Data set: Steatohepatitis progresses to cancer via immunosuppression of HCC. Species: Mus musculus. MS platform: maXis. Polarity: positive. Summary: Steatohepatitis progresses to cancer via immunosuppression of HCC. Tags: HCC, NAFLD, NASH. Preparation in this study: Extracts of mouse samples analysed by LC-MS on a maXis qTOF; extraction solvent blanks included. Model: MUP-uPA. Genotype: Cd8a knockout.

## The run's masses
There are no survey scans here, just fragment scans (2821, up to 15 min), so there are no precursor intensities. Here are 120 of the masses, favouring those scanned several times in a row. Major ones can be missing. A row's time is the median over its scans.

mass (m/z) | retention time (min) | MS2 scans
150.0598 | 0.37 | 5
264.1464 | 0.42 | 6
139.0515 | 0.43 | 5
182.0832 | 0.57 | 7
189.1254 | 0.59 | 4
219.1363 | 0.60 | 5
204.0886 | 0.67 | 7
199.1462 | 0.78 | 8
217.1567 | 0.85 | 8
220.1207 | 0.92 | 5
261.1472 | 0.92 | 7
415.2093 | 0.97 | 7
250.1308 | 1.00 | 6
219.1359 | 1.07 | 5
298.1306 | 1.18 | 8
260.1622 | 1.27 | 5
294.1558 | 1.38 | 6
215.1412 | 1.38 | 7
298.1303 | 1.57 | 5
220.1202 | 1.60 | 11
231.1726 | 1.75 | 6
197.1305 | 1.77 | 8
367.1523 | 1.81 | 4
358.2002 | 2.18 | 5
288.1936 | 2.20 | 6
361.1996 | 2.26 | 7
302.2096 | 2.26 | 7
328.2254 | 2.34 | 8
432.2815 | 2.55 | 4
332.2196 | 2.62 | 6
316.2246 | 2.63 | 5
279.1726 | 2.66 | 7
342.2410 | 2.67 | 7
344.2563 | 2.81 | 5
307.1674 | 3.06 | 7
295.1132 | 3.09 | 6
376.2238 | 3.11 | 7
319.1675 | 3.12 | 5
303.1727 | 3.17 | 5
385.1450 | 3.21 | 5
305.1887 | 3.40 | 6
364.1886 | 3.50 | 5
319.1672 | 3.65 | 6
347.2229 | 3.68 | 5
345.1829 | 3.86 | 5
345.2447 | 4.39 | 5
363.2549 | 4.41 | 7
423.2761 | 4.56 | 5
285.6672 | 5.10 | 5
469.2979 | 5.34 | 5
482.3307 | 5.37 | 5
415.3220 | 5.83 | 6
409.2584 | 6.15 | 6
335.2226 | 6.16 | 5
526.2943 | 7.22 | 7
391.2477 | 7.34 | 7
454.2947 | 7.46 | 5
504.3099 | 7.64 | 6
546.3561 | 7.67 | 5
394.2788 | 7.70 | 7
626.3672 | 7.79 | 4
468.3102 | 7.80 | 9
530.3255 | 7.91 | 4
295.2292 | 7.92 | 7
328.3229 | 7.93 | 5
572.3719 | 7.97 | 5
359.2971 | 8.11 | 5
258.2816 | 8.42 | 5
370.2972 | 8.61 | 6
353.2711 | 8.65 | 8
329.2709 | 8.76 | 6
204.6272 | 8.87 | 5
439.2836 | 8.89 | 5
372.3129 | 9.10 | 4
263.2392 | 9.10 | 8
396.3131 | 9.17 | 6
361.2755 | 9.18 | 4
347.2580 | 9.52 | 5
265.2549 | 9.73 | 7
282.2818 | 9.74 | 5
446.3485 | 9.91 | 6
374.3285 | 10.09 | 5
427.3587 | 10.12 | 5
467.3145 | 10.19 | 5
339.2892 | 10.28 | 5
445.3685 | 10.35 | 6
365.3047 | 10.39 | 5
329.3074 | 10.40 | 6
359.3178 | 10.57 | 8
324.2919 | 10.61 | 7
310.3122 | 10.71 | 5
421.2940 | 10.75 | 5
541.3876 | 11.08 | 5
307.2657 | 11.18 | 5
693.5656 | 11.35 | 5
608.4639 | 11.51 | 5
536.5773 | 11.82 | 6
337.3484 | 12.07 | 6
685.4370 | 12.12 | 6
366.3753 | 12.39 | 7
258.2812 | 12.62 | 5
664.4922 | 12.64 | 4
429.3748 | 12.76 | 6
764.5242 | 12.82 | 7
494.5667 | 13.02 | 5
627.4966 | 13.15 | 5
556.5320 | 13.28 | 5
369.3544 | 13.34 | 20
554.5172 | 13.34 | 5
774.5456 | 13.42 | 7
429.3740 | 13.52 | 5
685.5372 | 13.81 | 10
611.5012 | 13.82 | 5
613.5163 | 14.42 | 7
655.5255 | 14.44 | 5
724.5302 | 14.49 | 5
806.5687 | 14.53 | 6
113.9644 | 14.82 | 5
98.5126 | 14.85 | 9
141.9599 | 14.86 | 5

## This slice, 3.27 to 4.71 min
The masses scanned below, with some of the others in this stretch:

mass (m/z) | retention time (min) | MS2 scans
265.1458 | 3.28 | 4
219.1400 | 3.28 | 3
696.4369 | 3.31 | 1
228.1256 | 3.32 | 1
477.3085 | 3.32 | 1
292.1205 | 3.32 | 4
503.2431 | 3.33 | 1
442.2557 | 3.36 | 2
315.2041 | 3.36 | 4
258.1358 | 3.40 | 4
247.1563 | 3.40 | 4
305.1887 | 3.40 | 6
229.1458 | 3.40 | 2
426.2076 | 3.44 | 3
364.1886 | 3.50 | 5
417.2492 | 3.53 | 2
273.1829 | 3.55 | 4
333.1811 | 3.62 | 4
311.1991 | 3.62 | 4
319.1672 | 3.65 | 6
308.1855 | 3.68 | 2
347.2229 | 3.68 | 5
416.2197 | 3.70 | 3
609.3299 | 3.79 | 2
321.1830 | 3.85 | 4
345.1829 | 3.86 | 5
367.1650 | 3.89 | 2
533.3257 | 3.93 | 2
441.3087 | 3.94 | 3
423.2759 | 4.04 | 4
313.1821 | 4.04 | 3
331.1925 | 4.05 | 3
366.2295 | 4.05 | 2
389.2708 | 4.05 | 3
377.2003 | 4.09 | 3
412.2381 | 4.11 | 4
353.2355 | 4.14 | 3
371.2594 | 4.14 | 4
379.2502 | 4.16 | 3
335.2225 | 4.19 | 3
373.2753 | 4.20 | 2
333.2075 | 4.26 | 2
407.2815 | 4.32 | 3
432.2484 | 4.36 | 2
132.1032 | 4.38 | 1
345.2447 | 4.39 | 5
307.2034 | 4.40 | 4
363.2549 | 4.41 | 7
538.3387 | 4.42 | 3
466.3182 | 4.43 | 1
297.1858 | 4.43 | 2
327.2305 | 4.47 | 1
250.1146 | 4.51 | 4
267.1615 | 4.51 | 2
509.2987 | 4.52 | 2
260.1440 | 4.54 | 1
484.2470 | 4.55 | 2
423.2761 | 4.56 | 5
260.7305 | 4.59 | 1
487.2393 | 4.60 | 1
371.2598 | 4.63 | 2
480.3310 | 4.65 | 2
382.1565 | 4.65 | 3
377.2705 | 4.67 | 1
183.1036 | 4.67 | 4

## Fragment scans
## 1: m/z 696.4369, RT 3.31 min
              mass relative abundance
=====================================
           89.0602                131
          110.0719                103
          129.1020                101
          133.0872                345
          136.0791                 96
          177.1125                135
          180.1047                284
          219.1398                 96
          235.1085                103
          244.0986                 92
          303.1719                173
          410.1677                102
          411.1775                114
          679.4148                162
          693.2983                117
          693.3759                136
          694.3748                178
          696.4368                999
Tentative composition C30H66NO16+. A better scan would help confirm this. (p = 0.66).
Annotated peaks:
- 696.4368 C30H66NO16+ (precursor)
- 679.4148 C30H63O16+ loss of NH3
- 244.0986 C14H14NO3+
- 219.1398 C14H19O2+
- 180.1047 C10H14NO2+
- 177.1125 C8H17O4+
- 133.0872 C6H13O3+
- 89.0602 C4H9O2+

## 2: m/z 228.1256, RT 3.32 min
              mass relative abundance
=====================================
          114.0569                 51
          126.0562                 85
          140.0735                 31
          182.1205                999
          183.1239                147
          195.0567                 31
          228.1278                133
Likely formula C11H17NO4 ([M+H]+, ion C11H18NO4+). (p = 0.91). Class: Carboxylic acids and derivatives. A better scan would help confirm this.
Annotated peaks:
- 182.1205 C10H16NO2+ loss of CH2O2
- 126.0562 C6H8NO2+
- 114.0569 C5H8NO2+

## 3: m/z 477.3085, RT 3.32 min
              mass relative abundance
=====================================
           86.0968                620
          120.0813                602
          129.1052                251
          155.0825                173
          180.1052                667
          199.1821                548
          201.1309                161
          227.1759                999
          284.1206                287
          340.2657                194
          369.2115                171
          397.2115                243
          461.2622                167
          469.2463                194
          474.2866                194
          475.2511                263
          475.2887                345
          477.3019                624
Likely formula C23H42N4O5 ([M+Na]+, ion C23H42N4NaO5+). (p = 0.88). Class: Polypeptides. Another ion of the same compound would help confirm this.
Annotated peaks:
- 284.1206 C10H19N3NaO5+
- 201.1309 C14H17O+
- 199.1821 C11H23N2O+
- 180.1052 C10H14NO2+
- 120.0813 C8H10N+
- 86.0968 C5H12N+

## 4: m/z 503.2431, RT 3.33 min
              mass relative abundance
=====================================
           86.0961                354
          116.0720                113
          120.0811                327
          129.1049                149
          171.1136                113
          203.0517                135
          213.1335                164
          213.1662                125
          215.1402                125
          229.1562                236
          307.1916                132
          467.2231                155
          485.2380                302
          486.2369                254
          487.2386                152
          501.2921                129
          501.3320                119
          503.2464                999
Precursor loses H2O to 485.2380, 2 H2O to 467.2231. By mass alone: 129.1049 C6H13N2O+, 116.0720 C5H10NO2+, 86.0961 C5H12N+.

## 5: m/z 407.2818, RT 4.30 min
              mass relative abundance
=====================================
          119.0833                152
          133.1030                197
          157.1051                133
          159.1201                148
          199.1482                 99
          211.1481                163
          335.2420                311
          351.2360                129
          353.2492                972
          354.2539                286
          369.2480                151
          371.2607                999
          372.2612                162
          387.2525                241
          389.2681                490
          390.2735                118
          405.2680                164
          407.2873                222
Composition C24H39O5+; not identified further. (p = 1.00).
Annotated peaks:
- 389.2681 C24H37O4+ loss of H2O
- 371.2607 C24H35O3+ loss of 2 H2O
- 353.2492 C24H33O2+ loss of 3 H2O
- 335.2420 C24H31O+
- 211.1481 C16H19+
- 199.1482 C15H19+
- 133.1030 C10H13+

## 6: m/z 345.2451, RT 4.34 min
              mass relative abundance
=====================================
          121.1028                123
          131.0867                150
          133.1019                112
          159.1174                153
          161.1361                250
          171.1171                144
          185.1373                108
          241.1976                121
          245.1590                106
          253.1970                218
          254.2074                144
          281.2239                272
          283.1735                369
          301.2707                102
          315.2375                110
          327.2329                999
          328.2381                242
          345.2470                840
Composition C22H33O3+; not identified further. (p = 0.90).
Annotated peaks:
- 345.2470 C22H33O3+ (precursor)
- 327.2329 C22H31O2+ loss of H2O
- 315.2375 C21H31O2+ loss of CH2O
- 283.1735 C19H23O2+
- 253.1970 C19H25+ loss of C3H8O3
- 241.1976 C18H25+
- 171.1171 C13H15+
- 159.1174 C12H15+
- 133.1019 C10H13+
- 131.0867 C10H11+
- 121.1028 C9H13+

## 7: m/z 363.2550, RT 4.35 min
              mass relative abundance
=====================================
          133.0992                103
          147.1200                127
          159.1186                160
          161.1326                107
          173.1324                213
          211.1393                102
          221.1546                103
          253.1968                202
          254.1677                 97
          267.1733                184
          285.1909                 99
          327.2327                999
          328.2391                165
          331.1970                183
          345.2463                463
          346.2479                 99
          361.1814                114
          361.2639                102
Composition C22H35O4+; not identified further. (p = 0.99).
Annotated peaks:
- 345.2463 C22H33O3+ loss of H2O
- 327.2327 C22H31O2+ loss of 2 H2O
- 267.1733 C19H23O+
- 253.1968 C19H25+
- 221.1546 C14H21O2+
- 173.1324 C13H17+
- 161.1326 C12H17+
- 159.1186 C12H15+
Structure candidates for C22H34O4 [M+H]+, most likely first:
- 0.06 CC12CCC(O)CC1CCC1C2CCC2(C)C(C=CC(=O)O)CCC12O
- 0.04 CC1C(=O)OC2CC3C4CCC5CC(O)C(O)CC5(C)C4CCC3(C)C21
- 0.90 none of these

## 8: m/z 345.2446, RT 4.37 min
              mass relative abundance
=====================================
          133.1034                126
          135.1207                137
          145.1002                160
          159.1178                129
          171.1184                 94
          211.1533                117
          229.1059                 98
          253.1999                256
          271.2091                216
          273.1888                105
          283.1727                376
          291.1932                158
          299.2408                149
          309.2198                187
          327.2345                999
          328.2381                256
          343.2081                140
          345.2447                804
Composition C22H33O3+; not identified further. (p = 0.99).
Annotated peaks:
- 345.2447 C22H33O3+ (precursor)
- 327.2345 C22H31O2+ loss of H2O
- 309.2198 C22H29O+ loss of 2 H2O
- 299.2408 C21H31O+ loss of CH2O2
- 283.1727 C19H23O2+
- 273.1888 C18H25O2+ loss of C4H8O
- 271.2091 C19H27O+ loss of C3H6O2
- 171.1184 C13H15+
- 159.1178 C12H15+
- 133.1034 C10H13+

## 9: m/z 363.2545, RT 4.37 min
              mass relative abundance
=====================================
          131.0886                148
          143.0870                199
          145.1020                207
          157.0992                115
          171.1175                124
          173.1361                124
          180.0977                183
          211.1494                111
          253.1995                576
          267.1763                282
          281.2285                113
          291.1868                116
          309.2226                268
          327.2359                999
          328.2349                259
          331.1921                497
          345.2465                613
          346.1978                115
Composition C22H35O4+; not identified further. (p = 0.99).
Annotated peaks:
- 345.2465 C22H33O3+ loss of H2O
- 327.2359 C22H31O2+ loss of 2 H2O
- 309.2226 C22H29O+ loss of 3 H2O
- 281.2285 C21H29+
- 267.1763 C19H23O+
- 253.1995 C19H25+
- 171.1175 C13H15+
- 145.1020 C11H13+
- 143.0870 C11H11+

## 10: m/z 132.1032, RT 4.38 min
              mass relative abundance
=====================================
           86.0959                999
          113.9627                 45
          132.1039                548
Likely formula C6H13NO2 ([M+H]+, ion C6H14NO2+). (p = 0.98). Class: Carboxylic acids and derivatives.
Annotated peaks:
- 132.1039 C6H14NO2+ (precursor)
- 86.0959 C5H12N+ loss of CH2O2
Structure candidates for C6H13NO2 [M+H]+, most likely first:
- 0.12 Leucine, CC(C)CC(N)C(=O)O
- 0.04 Isoleucine, CCC(C)C(N)C(=O)O
- 0.84 none of these

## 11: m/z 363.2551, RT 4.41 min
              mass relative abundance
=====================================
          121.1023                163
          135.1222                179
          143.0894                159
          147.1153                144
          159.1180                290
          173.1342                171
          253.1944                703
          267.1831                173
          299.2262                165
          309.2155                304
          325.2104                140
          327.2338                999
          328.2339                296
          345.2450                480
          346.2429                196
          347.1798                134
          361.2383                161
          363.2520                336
Composition C22H35O4+; not identified further. (p = 0.98). Class: Steroids and steroid derivatives.
Annotated peaks:
- 363.2520 C22H35O4+ (precursor)
- 345.2450 C22H33O3+ loss of H2O
- 327.2338 C22H31O2+ loss of 2 H2O
- 299.2262 C17H31O4+ loss of C5H4
- 253.1944 C19H25+
- 173.1342 C13H17+
- 159.1180 C12H15+
- 121.1023 C9H13+
Structure candidates for C22H34O4 [M+H]+, most likely first:
- 0.06 CC(C(=O)O)C1CCC2C3CCC4CC(O)CCC4(C)C3C(=O)CC12C
- 0.04 CC1C(=O)OC2CC3C4CCC5CC(O)CCC5(C)C4CC(O)C3(C)C21
- 0.90 none of these

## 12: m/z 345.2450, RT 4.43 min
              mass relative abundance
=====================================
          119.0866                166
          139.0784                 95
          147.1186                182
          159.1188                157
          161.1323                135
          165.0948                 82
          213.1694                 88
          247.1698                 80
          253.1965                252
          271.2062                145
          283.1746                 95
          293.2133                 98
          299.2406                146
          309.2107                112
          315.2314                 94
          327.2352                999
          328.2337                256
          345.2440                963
Tentative composition C22H33O3+. (p = 0.83).
Annotated peaks:
- 345.2440 C22H33O3+ (precursor)
- 327.2352 C22H31O2+ loss of H2O
- 315.2314 C21H31O2+ loss of CH2O
- 299.2406 C21H31O+ loss of CH2O2
- 293.2133 C18H29O3+ loss of C4H4
- 271.2062 C19H27O+ loss of C3H6O2
- 253.1965 C19H25+ loss of C3H8O3
- 247.1698 C16H23O2+ loss of C6H10O
- 161.1323 C12H17+
- 159.1188 C12H15+
- 147.1186 C11H15+
- 119.0866 C9H11+

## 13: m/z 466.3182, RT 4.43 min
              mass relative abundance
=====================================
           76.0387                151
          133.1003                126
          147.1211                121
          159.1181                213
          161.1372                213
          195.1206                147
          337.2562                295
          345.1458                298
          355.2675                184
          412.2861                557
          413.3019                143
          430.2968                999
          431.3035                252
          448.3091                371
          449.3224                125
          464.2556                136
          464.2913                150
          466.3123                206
Tentatively glycohyocholic acid, CC(CCC(=O)NCC(=O)O)C1CCC2C3C(O)C(O)C4CC(O)CCC4(C)C3CCC12C or a related isomer (C26H43NO6, [M+H]+). (p = 0.54).
Annotated peaks:
- 448.3091 C26H42NO5+ loss of H2O
- 430.2968 C26H40NO4+ loss of 2 H2O
- 412.2861 C26H38NO3+ loss of 3 H2O
- 355.2675 C24H35O2+
- 337.2562 C24H33O+
- 159.1181 C12H15+
- 133.1003 C10H13+
- 76.0387 C2H6NO2+

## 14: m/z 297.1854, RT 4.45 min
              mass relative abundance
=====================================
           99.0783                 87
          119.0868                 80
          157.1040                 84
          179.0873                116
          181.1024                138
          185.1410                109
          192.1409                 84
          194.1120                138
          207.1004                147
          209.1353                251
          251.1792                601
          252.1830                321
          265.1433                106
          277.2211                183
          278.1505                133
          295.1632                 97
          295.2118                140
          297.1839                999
Tentative composition C20H25O2+.

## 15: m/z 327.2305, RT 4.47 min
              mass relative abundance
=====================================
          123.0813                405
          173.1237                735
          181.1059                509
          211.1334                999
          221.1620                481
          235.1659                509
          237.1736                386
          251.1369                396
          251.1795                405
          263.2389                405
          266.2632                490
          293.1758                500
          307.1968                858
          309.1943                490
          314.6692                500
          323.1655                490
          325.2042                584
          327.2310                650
Tentative composition C22H31O2+. A better scan would help confirm this. Some main peaks are unassigned, so the spectrum may be mixed.

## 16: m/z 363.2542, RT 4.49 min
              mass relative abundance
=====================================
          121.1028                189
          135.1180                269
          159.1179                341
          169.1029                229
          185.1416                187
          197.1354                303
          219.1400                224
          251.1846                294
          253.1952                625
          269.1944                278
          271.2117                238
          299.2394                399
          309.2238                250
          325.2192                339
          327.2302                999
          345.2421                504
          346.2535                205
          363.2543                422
Tentative composition C22H35O4+. (p = 0.77).
Annotated peaks:
- 363.2543 C22H35O4+ (precursor)
- 345.2421 C22H33O3+ loss of H2O
- 327.2302 C22H31O2+ loss of 2 H2O
- 309.2238 C22H29O+ loss of 3 H2O
- 299.2394 C21H31O+ loss of CH2O2 + H2O
- 269.1944 C19H25O+
- 253.1952 C19H25+
- 219.1400 C14H19O2+
- 197.1354 C15H17+
- 169.1029 C13H13+
- 159.1179 C12H15+
- 135.1180 C10H15+
- 121.1028 C9H13+

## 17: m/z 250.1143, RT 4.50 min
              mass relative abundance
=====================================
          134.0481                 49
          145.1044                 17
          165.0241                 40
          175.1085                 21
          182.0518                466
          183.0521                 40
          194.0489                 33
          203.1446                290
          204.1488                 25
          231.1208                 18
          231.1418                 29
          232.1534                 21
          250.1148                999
[M+H]+ of C11H15N5S; best candidate, uncertain: N-(3-methylbut-2-enyl)-2-methylsulfanyl-7H-purin-6-amine, CSc1nc(NCC=C(C)C)c2[nH]cnc2n1. (p = 0.58).
Annotated peaks:
- 250.1148 C11H16N5S+ (precursor)
- 194.0489 C7H8N5S+ loss of C4H8
- 182.0518 C6H8N5S+ loss of C5H8
- 165.0241 C6H5N4S+ loss of C5H11N
- 134.0481 C5H4N5+
Structure candidates for C11H15N5S [M+H]+, most likely first:
- 0.58 N-(3-methylbut-2-enyl)-2-methylsulfanyl-7H-purin-6-amine, CSc1nc(NCC=C(C)C)c2[nH]cnc2n1
- 0.42 none of these

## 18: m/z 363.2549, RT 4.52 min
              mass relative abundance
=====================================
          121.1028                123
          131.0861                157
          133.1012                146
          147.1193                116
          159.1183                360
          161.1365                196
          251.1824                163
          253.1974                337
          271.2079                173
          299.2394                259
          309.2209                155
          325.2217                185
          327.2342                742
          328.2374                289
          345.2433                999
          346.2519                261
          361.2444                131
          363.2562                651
Composition C22H35O4+; not identified further. (p = 1.00). Class: Steroids and steroid derivatives.
Annotated peaks:
- 363.2562 C22H35O4+ (precursor)
- 345.2433 C22H33O3+ loss of H2O
- 327.2342 C22H31O2+ loss of 2 H2O
- 309.2209 C22H29O+ loss of 3 H2O
- 299.2394 C21H31O+ loss of CH2O2 + H2O
- 271.2079 C19H27O+ loss of C3H8O3
- 253.1974 C19H25+
- 251.1824 C19H23+
- 159.1183 C12H15+
- 147.1193 C11H15+
- 133.1012 C10H13+
- 131.0861 C10H11+
- 121.1028 C9H13+

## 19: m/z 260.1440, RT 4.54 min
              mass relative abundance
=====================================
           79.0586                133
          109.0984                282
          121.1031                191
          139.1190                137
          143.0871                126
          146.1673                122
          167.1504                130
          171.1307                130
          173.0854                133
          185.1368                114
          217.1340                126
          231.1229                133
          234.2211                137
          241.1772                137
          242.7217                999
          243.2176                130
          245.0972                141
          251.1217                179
By mass alone: 146.1673 C7H20N3+, 121.1031 C9H13+.

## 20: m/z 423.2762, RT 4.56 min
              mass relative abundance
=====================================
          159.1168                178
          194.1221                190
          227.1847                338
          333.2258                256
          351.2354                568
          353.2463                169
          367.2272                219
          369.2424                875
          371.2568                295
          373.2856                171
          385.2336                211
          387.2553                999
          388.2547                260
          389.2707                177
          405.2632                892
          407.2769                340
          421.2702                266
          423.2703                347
Composition C24H39O6+; not identified further. (p = 0.93). Class: Steroids and steroid derivatives.
Annotated peaks:
- 405.2632 C24H37O5+ loss of H2O
- 387.2553 C24H35O4+ loss of 2 H2O
- 369.2424 C24H33O3+ loss of 3 H2O
- 351.2354 C24H31O2+
- 159.1168 C12H15+

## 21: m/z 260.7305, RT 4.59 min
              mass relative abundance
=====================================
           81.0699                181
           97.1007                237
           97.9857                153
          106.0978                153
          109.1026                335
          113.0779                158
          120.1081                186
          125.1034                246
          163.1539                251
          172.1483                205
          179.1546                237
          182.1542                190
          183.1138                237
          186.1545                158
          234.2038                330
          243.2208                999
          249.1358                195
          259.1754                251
No annotation.

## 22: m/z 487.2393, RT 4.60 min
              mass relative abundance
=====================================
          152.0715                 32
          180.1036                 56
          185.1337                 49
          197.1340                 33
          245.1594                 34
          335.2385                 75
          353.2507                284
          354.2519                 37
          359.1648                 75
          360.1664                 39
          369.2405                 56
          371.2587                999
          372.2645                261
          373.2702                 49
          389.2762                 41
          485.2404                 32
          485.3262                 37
Tentative composition C24H39O8S+. A better scan would help confirm this.

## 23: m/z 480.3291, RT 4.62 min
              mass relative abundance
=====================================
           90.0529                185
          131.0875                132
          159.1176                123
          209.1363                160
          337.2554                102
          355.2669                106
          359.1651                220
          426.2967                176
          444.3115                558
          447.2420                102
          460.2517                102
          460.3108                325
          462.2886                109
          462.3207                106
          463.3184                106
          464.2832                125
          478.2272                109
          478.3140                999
Tentative composition C27H46NO6+. A better scan would help confirm this.

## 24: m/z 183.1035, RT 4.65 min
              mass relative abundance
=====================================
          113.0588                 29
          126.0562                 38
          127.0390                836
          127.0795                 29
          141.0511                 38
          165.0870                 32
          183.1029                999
Likely formula C10H14O3 ([M+H]+, ion C10H15O3+). (p = 0.97).
Annotated peaks:
- 183.1029 C10H15O3+ (precursor)
- 127.0390 C6H7O3+ loss of C4H8

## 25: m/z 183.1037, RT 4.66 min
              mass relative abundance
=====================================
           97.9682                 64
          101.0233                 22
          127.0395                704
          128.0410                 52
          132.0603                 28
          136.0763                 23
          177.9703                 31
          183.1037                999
Likely formula C10H14O3 ([M+H]+, ion C10H15O3+). A better scan would help confirm this. (p = 0.91).
Annotated peaks:
- 183.1037 C10H15O3+ (precursor)
- 127.0395 C6H7O3+ loss of C4H8
Structure candidates for C10H14O3 [M+H]+, most likely first:
- 0.10 3-butoxy-2-methylpyran-4-one, CCCCOc1c(C)occc1=O
- 0.90 none of these

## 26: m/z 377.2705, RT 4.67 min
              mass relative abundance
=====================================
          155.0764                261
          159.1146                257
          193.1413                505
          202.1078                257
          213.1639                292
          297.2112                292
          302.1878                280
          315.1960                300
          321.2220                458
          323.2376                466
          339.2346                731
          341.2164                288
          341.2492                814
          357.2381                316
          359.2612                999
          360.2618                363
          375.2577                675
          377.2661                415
Composition C23H37O4+; not identified further.

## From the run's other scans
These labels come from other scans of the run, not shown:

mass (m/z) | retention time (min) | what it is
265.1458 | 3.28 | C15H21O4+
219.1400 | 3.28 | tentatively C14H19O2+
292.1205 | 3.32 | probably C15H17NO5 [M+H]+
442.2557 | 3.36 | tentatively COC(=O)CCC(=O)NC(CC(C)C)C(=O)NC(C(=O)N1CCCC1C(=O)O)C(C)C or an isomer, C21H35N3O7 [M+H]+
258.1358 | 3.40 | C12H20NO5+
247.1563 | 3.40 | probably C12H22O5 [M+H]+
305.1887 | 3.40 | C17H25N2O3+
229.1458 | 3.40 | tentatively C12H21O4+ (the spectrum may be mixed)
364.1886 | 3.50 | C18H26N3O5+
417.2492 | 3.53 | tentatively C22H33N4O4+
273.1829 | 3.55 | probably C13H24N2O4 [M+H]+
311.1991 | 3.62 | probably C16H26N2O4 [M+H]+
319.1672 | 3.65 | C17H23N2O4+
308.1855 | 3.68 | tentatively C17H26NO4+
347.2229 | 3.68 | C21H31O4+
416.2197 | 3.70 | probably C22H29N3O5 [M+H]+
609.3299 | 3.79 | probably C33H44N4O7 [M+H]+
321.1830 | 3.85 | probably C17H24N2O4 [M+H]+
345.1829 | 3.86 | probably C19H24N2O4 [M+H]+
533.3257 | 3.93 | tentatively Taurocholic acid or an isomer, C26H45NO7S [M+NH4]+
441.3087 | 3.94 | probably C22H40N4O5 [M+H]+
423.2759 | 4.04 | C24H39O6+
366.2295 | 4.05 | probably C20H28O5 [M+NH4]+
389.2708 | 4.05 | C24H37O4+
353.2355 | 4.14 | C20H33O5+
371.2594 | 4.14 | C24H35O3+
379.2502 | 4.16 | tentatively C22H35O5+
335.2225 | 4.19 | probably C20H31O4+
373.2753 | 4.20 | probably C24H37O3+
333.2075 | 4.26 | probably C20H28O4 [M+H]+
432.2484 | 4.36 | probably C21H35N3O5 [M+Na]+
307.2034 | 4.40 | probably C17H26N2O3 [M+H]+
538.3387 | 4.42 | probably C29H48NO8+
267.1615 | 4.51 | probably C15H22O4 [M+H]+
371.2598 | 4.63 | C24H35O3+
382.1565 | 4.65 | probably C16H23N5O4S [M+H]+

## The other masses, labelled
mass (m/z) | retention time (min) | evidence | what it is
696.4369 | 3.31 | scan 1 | tentatively C30H66NO16+
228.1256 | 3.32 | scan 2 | probably C11H17NO4 [M+H]+
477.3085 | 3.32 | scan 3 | probably C23H42N4O5 [M+Na]+
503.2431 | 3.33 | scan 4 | unlabelled
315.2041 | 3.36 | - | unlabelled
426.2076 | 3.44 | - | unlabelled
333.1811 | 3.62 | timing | probably [M+Na]+ of the molecule that gives 311.1991 (C16H26N2O4)
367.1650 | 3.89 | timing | probably [M+Na]+ of the molecule that gives 345.1829 (C19H24N2O4)
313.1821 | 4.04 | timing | probably [M+H-2H2O]+ of the molecule that gives 366.2295 (C20H28O5)
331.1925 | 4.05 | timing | probably [M+H-H2O]+ of the molecule that gives 366.2295 (C20H28O5)
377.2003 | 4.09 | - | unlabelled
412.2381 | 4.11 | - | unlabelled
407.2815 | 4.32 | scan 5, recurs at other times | C24H39O5+ (perhaps background, or a peak's tail)
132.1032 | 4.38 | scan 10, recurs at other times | probably C6H13NO2 [M+H]+ (perhaps background, or a peak's tail)
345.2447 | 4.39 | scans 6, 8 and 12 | C22H33O3+
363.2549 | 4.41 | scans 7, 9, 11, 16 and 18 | C22H35O4+
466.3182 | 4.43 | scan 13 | tentatively glycohyocholic acid or an isomer, C26H43NO6 [M+H]+
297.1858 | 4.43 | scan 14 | tentatively C20H25O2+
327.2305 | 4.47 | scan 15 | tentatively C22H31O2+ (the spectrum may be mixed)
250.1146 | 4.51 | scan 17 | tentatively N-(3-methylbut-2-enyl)-2-methylsulfanyl-7H-purin-6-amine, C11H15N5S [M+H]+
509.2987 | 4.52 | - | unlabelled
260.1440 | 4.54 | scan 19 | unlabelled
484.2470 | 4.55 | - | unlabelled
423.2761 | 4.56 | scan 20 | C24H39O6+
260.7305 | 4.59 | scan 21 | unlabelled
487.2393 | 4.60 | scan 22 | tentatively C24H39O8S+
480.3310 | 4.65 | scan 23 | tentatively C27H46NO6+
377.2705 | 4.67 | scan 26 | probably C23H37O4+
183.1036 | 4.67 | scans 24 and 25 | probably C10H14O3 [M+H]+

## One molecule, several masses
- At 3.62 min, 2 masses probably come from one molecule, C16H26N2O4: 311.1991 [M+H]+ and 333.1811 [M+Na]+.
- At 3.86 min, 2 masses probably come from one molecule, C19H24N2O4: 345.1829 [M+H]+ and 367.1650 [M+Na]+.
- At 4.05 min, 3 masses probably come from one molecule, C20H28O5: 366.2295 [M+NH4]+, 331.1925 [M+H-H2O]+ and 313.1821 [M+H-2H2O]+.